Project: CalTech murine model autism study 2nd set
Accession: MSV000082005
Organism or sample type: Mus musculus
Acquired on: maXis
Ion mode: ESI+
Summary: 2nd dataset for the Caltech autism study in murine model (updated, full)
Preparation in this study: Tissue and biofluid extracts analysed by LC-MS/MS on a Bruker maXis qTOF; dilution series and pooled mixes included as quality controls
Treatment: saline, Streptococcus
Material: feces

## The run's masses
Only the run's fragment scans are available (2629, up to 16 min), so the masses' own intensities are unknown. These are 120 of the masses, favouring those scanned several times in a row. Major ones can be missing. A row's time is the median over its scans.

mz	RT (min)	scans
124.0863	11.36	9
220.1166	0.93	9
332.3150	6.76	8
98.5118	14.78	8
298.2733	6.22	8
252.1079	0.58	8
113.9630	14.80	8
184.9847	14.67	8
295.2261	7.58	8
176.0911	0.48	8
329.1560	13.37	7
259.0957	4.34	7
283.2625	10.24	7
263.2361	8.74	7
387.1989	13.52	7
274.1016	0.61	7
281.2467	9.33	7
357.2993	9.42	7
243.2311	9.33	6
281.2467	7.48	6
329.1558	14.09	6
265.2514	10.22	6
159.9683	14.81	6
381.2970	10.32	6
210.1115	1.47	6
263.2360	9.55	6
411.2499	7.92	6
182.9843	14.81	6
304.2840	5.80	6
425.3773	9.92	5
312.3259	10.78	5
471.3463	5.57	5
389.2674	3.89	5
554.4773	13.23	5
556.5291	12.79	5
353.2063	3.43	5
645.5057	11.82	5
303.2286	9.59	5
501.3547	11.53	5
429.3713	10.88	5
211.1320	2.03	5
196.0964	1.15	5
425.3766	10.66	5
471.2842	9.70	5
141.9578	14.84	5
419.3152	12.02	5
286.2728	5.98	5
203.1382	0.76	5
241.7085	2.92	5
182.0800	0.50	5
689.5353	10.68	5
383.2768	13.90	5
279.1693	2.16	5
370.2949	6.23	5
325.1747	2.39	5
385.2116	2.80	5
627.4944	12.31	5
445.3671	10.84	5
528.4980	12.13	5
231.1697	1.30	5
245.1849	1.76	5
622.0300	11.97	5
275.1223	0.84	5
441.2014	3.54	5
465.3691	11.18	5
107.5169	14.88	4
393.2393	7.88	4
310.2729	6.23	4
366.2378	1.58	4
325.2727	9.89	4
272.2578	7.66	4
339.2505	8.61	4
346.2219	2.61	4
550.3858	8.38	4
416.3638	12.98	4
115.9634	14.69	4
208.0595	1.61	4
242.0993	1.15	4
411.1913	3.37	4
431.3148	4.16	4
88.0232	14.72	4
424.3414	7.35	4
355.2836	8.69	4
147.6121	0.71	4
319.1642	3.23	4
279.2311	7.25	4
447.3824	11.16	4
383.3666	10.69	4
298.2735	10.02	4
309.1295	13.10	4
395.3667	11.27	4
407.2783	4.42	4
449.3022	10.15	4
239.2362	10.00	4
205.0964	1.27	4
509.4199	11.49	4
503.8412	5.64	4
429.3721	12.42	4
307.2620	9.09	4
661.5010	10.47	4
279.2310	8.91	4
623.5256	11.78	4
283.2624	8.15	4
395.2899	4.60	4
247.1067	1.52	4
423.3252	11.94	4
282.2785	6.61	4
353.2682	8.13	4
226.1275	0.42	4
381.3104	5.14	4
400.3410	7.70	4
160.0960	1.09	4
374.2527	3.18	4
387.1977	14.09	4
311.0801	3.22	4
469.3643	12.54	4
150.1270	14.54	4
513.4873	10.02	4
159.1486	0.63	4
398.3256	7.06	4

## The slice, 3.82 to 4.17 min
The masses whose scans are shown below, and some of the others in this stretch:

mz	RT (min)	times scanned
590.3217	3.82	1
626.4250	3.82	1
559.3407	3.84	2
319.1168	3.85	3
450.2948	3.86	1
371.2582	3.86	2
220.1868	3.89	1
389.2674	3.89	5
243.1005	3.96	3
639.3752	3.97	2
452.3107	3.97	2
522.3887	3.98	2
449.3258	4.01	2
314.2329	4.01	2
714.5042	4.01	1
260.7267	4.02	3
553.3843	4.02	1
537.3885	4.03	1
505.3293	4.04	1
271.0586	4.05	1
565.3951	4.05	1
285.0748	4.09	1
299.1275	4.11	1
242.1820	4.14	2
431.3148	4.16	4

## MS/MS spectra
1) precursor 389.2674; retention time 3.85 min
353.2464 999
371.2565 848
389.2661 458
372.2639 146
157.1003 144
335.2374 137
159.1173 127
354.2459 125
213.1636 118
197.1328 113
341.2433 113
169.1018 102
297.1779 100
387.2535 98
Ion formula C24H37O4+; adduct and structure open. Confidence 1.00. Class: Steroids and steroid derivatives.
Fragment ions: 157.1003 C12H13+ | 213.1636 C16H21+ | 353.2464 C24H33O2+ loss of 2 H2O | 371.2565 C24H35O3+ loss of H2O | 372.2639 C24H36O3+• | 389.2661 C24H37O4+ (precursor)
Possible structures (probability): 3beta-Hydroxy-11-oxo-5beta-chol-8-en-24-oic Acid, CC(CCC(=O)O)C1CCC2C3=C(C(=O)CC21C)C1(C)CCC(O)CC1CC3 as [M+H]+ 0.04 | 3,12-Diketocholanic acid, CC(CCC(=O)O)C1CCC2C3CCC4CC(=O)CCC4(C)C3CC(=O)C12C as [M+H]+ 0.04 | 3beta,7alpha,12alpha-Trihydroxychol-5-en-24-oic Acid, CC(CCC(=O)O)C1CCC2C3C(O)C=C4CC(O)CCC4(C)C3CC(O)C12C as [M+H-H2O]+ 0.03 | other 0.89

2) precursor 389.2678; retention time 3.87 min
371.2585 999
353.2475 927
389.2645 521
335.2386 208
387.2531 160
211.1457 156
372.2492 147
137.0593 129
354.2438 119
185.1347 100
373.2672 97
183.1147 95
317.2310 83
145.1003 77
Precursor loses 2 H2O to 353.2475. Tentative formulas, best first: C24H37O4+ 0.95. If C24H37O4+: fragment formulas: 371.2585 C24H35O3+, 353.2475 C24H33O2+, 145.1003 C11H13+, 137.0593 C8H9O2+. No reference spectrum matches.

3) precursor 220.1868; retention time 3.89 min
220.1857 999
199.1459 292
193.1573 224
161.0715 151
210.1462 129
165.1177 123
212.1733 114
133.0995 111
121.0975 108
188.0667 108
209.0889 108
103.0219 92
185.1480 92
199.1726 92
Formula: undetermined. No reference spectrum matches.

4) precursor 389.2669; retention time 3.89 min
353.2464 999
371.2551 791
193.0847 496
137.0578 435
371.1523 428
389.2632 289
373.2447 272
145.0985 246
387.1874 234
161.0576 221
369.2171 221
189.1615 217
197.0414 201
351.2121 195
Ion formula C24H37O4+; adduct and structure open. Some main peaks are unassigned, so the spectrum may be mixed.

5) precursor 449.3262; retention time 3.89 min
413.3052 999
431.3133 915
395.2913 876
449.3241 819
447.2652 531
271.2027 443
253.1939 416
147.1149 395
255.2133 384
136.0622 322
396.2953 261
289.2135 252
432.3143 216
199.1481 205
Ion formula C27H45O5+; adduct and structure open.

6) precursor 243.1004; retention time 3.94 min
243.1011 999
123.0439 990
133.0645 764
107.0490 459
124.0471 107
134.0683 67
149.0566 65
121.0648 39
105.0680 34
Level 2: Equol | C15H14O3 | [M+H]+ | Oc1ccc(C2COc3cc(O)ccc3C2)cc1. Belongs to Phenylpropanoids and polyketides / Isoflavonoids.
Fragment ions: 107.0490 C7H7O+ hydroxybenzyl | 121.0648 C8H9O+ | 123.0439 C7H7O2+ | 133.0645 C9H9O+ | 243.1011 C15H15O3+ (precursor)

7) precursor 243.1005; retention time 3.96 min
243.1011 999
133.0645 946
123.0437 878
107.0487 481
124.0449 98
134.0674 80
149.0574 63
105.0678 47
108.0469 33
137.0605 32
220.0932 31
C15H14O3, seen as [M+H]+. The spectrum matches Equol, Oc1ccc(C2COc3cc(O)ccc3C2)cc1 (MSI level 2). No standard was run, so an isomer is possible.
Fragment ions: 107.0487 C7H7O+ hydroxybenzyl | 123.0437 C7H7O2+ | 133.0645 C9H9O+ | 243.1011 C15H15O3+ (precursor)

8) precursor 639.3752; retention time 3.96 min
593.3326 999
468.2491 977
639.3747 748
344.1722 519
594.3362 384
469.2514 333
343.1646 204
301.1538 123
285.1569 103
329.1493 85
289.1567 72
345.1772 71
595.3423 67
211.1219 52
C35H51N4O7+; most likely C35H50N4O7 as [M+H]+. No structure assigned. Confidence 0.92. Class: Tetrapyrroles and derivatives.
Fragment ions: 211.1219 C14H15N2+ | 285.1569 C14H23NO5+• | 289.1567 C21H21O+ | 301.1538 C17H21N2O3+ | 329.1493 C18H21N2O4+ | 343.1646 C19H23N2O4+ | 344.1722 C19H24N2O4+• | 593.3326 C33H45N4O6+ loss of C2H6O | 639.3747 C35H51N4O7+ (precursor)

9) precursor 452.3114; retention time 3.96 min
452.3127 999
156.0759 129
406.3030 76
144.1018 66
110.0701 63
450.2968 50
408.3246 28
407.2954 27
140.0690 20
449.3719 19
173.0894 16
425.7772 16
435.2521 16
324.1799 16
Ion formula probably C24H42N3O5+. Confidence 0.66.
Fragment ions: 110.0701 C5H8N3+ | 144.1018 C7H14NO2+ | 156.0759 C6H10N3O2+ | 324.1799 C17H26NO5+ | 406.3030 C23H40N3O3+ loss of CH2O2 | 452.3127 C24H42N3O5+ (precursor)
Possible structures for C24H41N3O5 [M+H]+ (probability): O=C(O)CCCCCCCCCCCCCCCCC(=O)NC(Cc1cnc[nH]1)C(=O)O (in silico) 0.11 | other 0.89

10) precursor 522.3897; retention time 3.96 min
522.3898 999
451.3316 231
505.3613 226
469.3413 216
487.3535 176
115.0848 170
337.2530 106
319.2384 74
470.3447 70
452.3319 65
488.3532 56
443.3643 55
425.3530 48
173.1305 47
[M+H]+ of C29H51N3O5; a weak lead is CC(CCC(=O)NCCCCNC(N)=O)C1CCC2C3C(O)C(O)C4CC(O)CCC4(C)C3CCC12C or something close to it. Confidence 0.51. Class: Steroids and steroid derivatives.
Fragment ions: 319.2384 C19H31N2O2+ | 425.3530 C28H45N2O+ | 451.3316 C29H43N2O2+ | 469.3413 C29H45N2O3+ loss of 2 H2O + NH3 | 487.3535 C29H47N2O4+ loss of H2O + NH3 | 505.3613 C29H49N2O5+ loss of NH3 | 522.3898 C29H52N3O5+ (precursor)
Possible structures for C29H51N3O5 [M+H]+ (probability): CC(CCC(=O)NCCCCNC(N)=O)C1CCC2C3C(O)C(O)C4CC(O)CCC4(C)C3CCC12C 0.39 | other 0.61

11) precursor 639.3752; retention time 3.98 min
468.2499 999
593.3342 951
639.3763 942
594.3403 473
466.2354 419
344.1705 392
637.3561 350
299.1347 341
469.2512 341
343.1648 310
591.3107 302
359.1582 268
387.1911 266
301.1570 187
C35H51N4O7+; most likely C35H50N4O7 as [M+H]+. No structure assigned. Confidence 0.75.
Fragment ions: 299.1347 C12H19N4O5+ | 301.1570 C22H21O+ | 343.1648 C19H23N2O4+ | 344.1705 C16H26NO7+ | 359.1582 C19H23N2O5+ | 387.1911 C21H27N2O5+ | 466.2354 C28H34O6+• | 639.3763 C35H51N4O7+ (precursor)

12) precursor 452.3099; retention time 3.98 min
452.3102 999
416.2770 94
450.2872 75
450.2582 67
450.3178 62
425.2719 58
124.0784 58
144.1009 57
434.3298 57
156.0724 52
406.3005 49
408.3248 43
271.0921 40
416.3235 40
Ion formula probably C24H42N3O5+. This scan alone may not settle the call.

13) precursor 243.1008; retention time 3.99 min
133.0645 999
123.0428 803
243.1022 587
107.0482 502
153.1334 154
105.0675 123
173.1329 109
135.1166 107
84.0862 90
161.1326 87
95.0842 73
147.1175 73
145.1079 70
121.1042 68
By mass alone: 135.1166 C10H15+. Formula: undetermined. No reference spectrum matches.

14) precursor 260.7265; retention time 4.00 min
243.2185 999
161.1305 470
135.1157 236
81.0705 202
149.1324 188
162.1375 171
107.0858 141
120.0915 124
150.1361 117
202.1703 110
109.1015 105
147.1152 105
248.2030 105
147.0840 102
Formula: undetermined. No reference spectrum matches.

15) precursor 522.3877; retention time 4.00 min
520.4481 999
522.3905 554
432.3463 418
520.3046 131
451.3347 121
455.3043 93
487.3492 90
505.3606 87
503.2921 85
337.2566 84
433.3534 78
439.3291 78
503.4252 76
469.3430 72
Ion formula C29H52N3O5+; adduct and structure open. This scan alone may not settle the call.

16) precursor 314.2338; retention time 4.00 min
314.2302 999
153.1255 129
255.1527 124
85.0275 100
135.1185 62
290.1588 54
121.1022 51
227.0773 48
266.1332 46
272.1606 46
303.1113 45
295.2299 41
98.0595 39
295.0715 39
By mass alone: 85.0275 C4H5O2+. Formula: undetermined. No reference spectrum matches.

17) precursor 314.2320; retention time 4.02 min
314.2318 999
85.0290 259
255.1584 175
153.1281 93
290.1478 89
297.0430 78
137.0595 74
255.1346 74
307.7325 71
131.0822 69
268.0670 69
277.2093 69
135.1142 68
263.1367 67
Ion formula probably C17H32NO4+.

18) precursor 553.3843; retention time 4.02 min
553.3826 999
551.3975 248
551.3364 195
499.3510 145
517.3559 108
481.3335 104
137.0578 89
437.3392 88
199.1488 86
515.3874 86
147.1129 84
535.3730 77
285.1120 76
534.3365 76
Precursor loses H2O to 535.3730, 3 H2O to 499.3510. Formula: undetermined. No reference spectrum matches.

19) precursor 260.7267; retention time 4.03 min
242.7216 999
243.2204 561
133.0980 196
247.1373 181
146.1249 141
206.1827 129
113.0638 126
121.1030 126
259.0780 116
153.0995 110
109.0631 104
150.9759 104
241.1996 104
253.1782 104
Formula: undetermined. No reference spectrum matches.

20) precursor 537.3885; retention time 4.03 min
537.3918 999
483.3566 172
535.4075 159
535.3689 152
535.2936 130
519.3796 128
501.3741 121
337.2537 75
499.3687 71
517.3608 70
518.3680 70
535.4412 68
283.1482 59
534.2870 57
Precursor loses 3 H2O to 483.3566. Formula: undetermined. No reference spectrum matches.

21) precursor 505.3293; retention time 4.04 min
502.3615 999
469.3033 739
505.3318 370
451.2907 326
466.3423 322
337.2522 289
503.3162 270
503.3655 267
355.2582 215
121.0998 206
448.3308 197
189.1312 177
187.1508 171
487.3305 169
Formula: undetermined. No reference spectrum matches.

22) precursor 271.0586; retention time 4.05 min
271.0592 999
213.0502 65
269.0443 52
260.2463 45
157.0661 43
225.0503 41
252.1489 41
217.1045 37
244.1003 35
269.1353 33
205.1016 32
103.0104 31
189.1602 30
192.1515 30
Ion formula probably C15H11O5+. This scan alone may not settle the call.

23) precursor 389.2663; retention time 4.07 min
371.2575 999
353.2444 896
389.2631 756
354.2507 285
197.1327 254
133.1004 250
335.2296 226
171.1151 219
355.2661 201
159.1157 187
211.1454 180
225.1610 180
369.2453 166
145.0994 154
Precursor loses 2 H2O to 353.2444. By mass alone: 159.1157 C12H15+, 133.1004 C10H13+. Formula: undetermined. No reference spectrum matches.

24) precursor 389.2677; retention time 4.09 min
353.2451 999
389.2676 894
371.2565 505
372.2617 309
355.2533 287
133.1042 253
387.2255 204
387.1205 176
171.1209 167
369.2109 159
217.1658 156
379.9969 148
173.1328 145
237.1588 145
Ion formula C24H37O4+; adduct and structure open.

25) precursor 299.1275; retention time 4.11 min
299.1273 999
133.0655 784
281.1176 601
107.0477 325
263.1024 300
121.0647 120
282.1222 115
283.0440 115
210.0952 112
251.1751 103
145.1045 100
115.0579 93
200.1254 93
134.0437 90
Ion formula C18H19O4+; adduct and structure open.

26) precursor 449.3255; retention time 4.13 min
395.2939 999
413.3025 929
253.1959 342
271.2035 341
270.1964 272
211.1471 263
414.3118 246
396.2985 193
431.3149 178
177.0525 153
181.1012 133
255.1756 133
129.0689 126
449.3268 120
Ion formula C27H45O5+; adduct and structure open. Confidence 0.99. Class: Steroids and steroid derivatives.
Fragment ions: 129.0689 C10H9+ | 181.1012 C14H13+ | 211.1471 C16H19+ | 270.1964 C19H26O+• | 271.2035 C19H27O+ | 395.2939 C27H39O2+ loss of 3 H2O | 413.3025 C27H41O3+ loss of 2 H2O | 414.3118 C27H42O3+• | 431.3149 C27H43O4+ loss of H2O | 449.3268 C27H45O5+ (precursor)
Possible structures for C27H46O6 [M+H-H2O]+ (probability): CC(CCCC(C)C1C(O)CC2C3C(O)CC4CC(O)CCC4(C)C3CC(O)C21C)C(=O)O 0.10 | other 0.90

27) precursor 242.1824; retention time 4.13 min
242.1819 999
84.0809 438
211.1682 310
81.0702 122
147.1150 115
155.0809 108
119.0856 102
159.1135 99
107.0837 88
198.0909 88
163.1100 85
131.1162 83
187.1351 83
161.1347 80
Formula: undetermined. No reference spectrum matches.

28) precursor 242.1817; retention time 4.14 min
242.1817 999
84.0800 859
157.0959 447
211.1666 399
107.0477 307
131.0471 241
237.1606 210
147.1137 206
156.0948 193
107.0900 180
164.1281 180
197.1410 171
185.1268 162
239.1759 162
Formula: undetermined. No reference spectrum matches.

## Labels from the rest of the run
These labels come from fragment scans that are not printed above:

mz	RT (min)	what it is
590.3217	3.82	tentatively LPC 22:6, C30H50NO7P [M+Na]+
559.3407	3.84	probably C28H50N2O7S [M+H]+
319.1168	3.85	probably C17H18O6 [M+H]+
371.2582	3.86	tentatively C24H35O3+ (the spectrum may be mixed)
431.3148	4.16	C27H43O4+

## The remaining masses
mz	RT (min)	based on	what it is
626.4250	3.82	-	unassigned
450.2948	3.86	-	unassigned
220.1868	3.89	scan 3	unassigned
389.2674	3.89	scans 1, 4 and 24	C24H37O4+
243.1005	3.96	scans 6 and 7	putatively Equol, C15H14O3 [M+H]+
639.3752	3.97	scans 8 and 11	probably C35H50N4O7 [M+H]+
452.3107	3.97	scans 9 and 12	tentatively C24H42N3O5+
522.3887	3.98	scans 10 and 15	tentatively CC(CCC(=O)NCCCCNC(N)=O)C1CCC2C3C(O)C(O)C4CC(O)CCC4(C)C3CCC12C or an isomer, C29H51N3O5 [M+H]+
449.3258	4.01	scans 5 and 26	probably C27H45O5+
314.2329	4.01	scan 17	tentatively C17H32NO4+
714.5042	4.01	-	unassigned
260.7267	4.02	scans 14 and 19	unassigned
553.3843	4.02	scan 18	unassigned
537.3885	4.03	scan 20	unassigned
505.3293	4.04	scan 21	unassigned
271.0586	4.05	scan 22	tentatively C15H11O5+
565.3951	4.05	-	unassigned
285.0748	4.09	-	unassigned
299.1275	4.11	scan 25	probably C18H19O4+
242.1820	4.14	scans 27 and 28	unassigned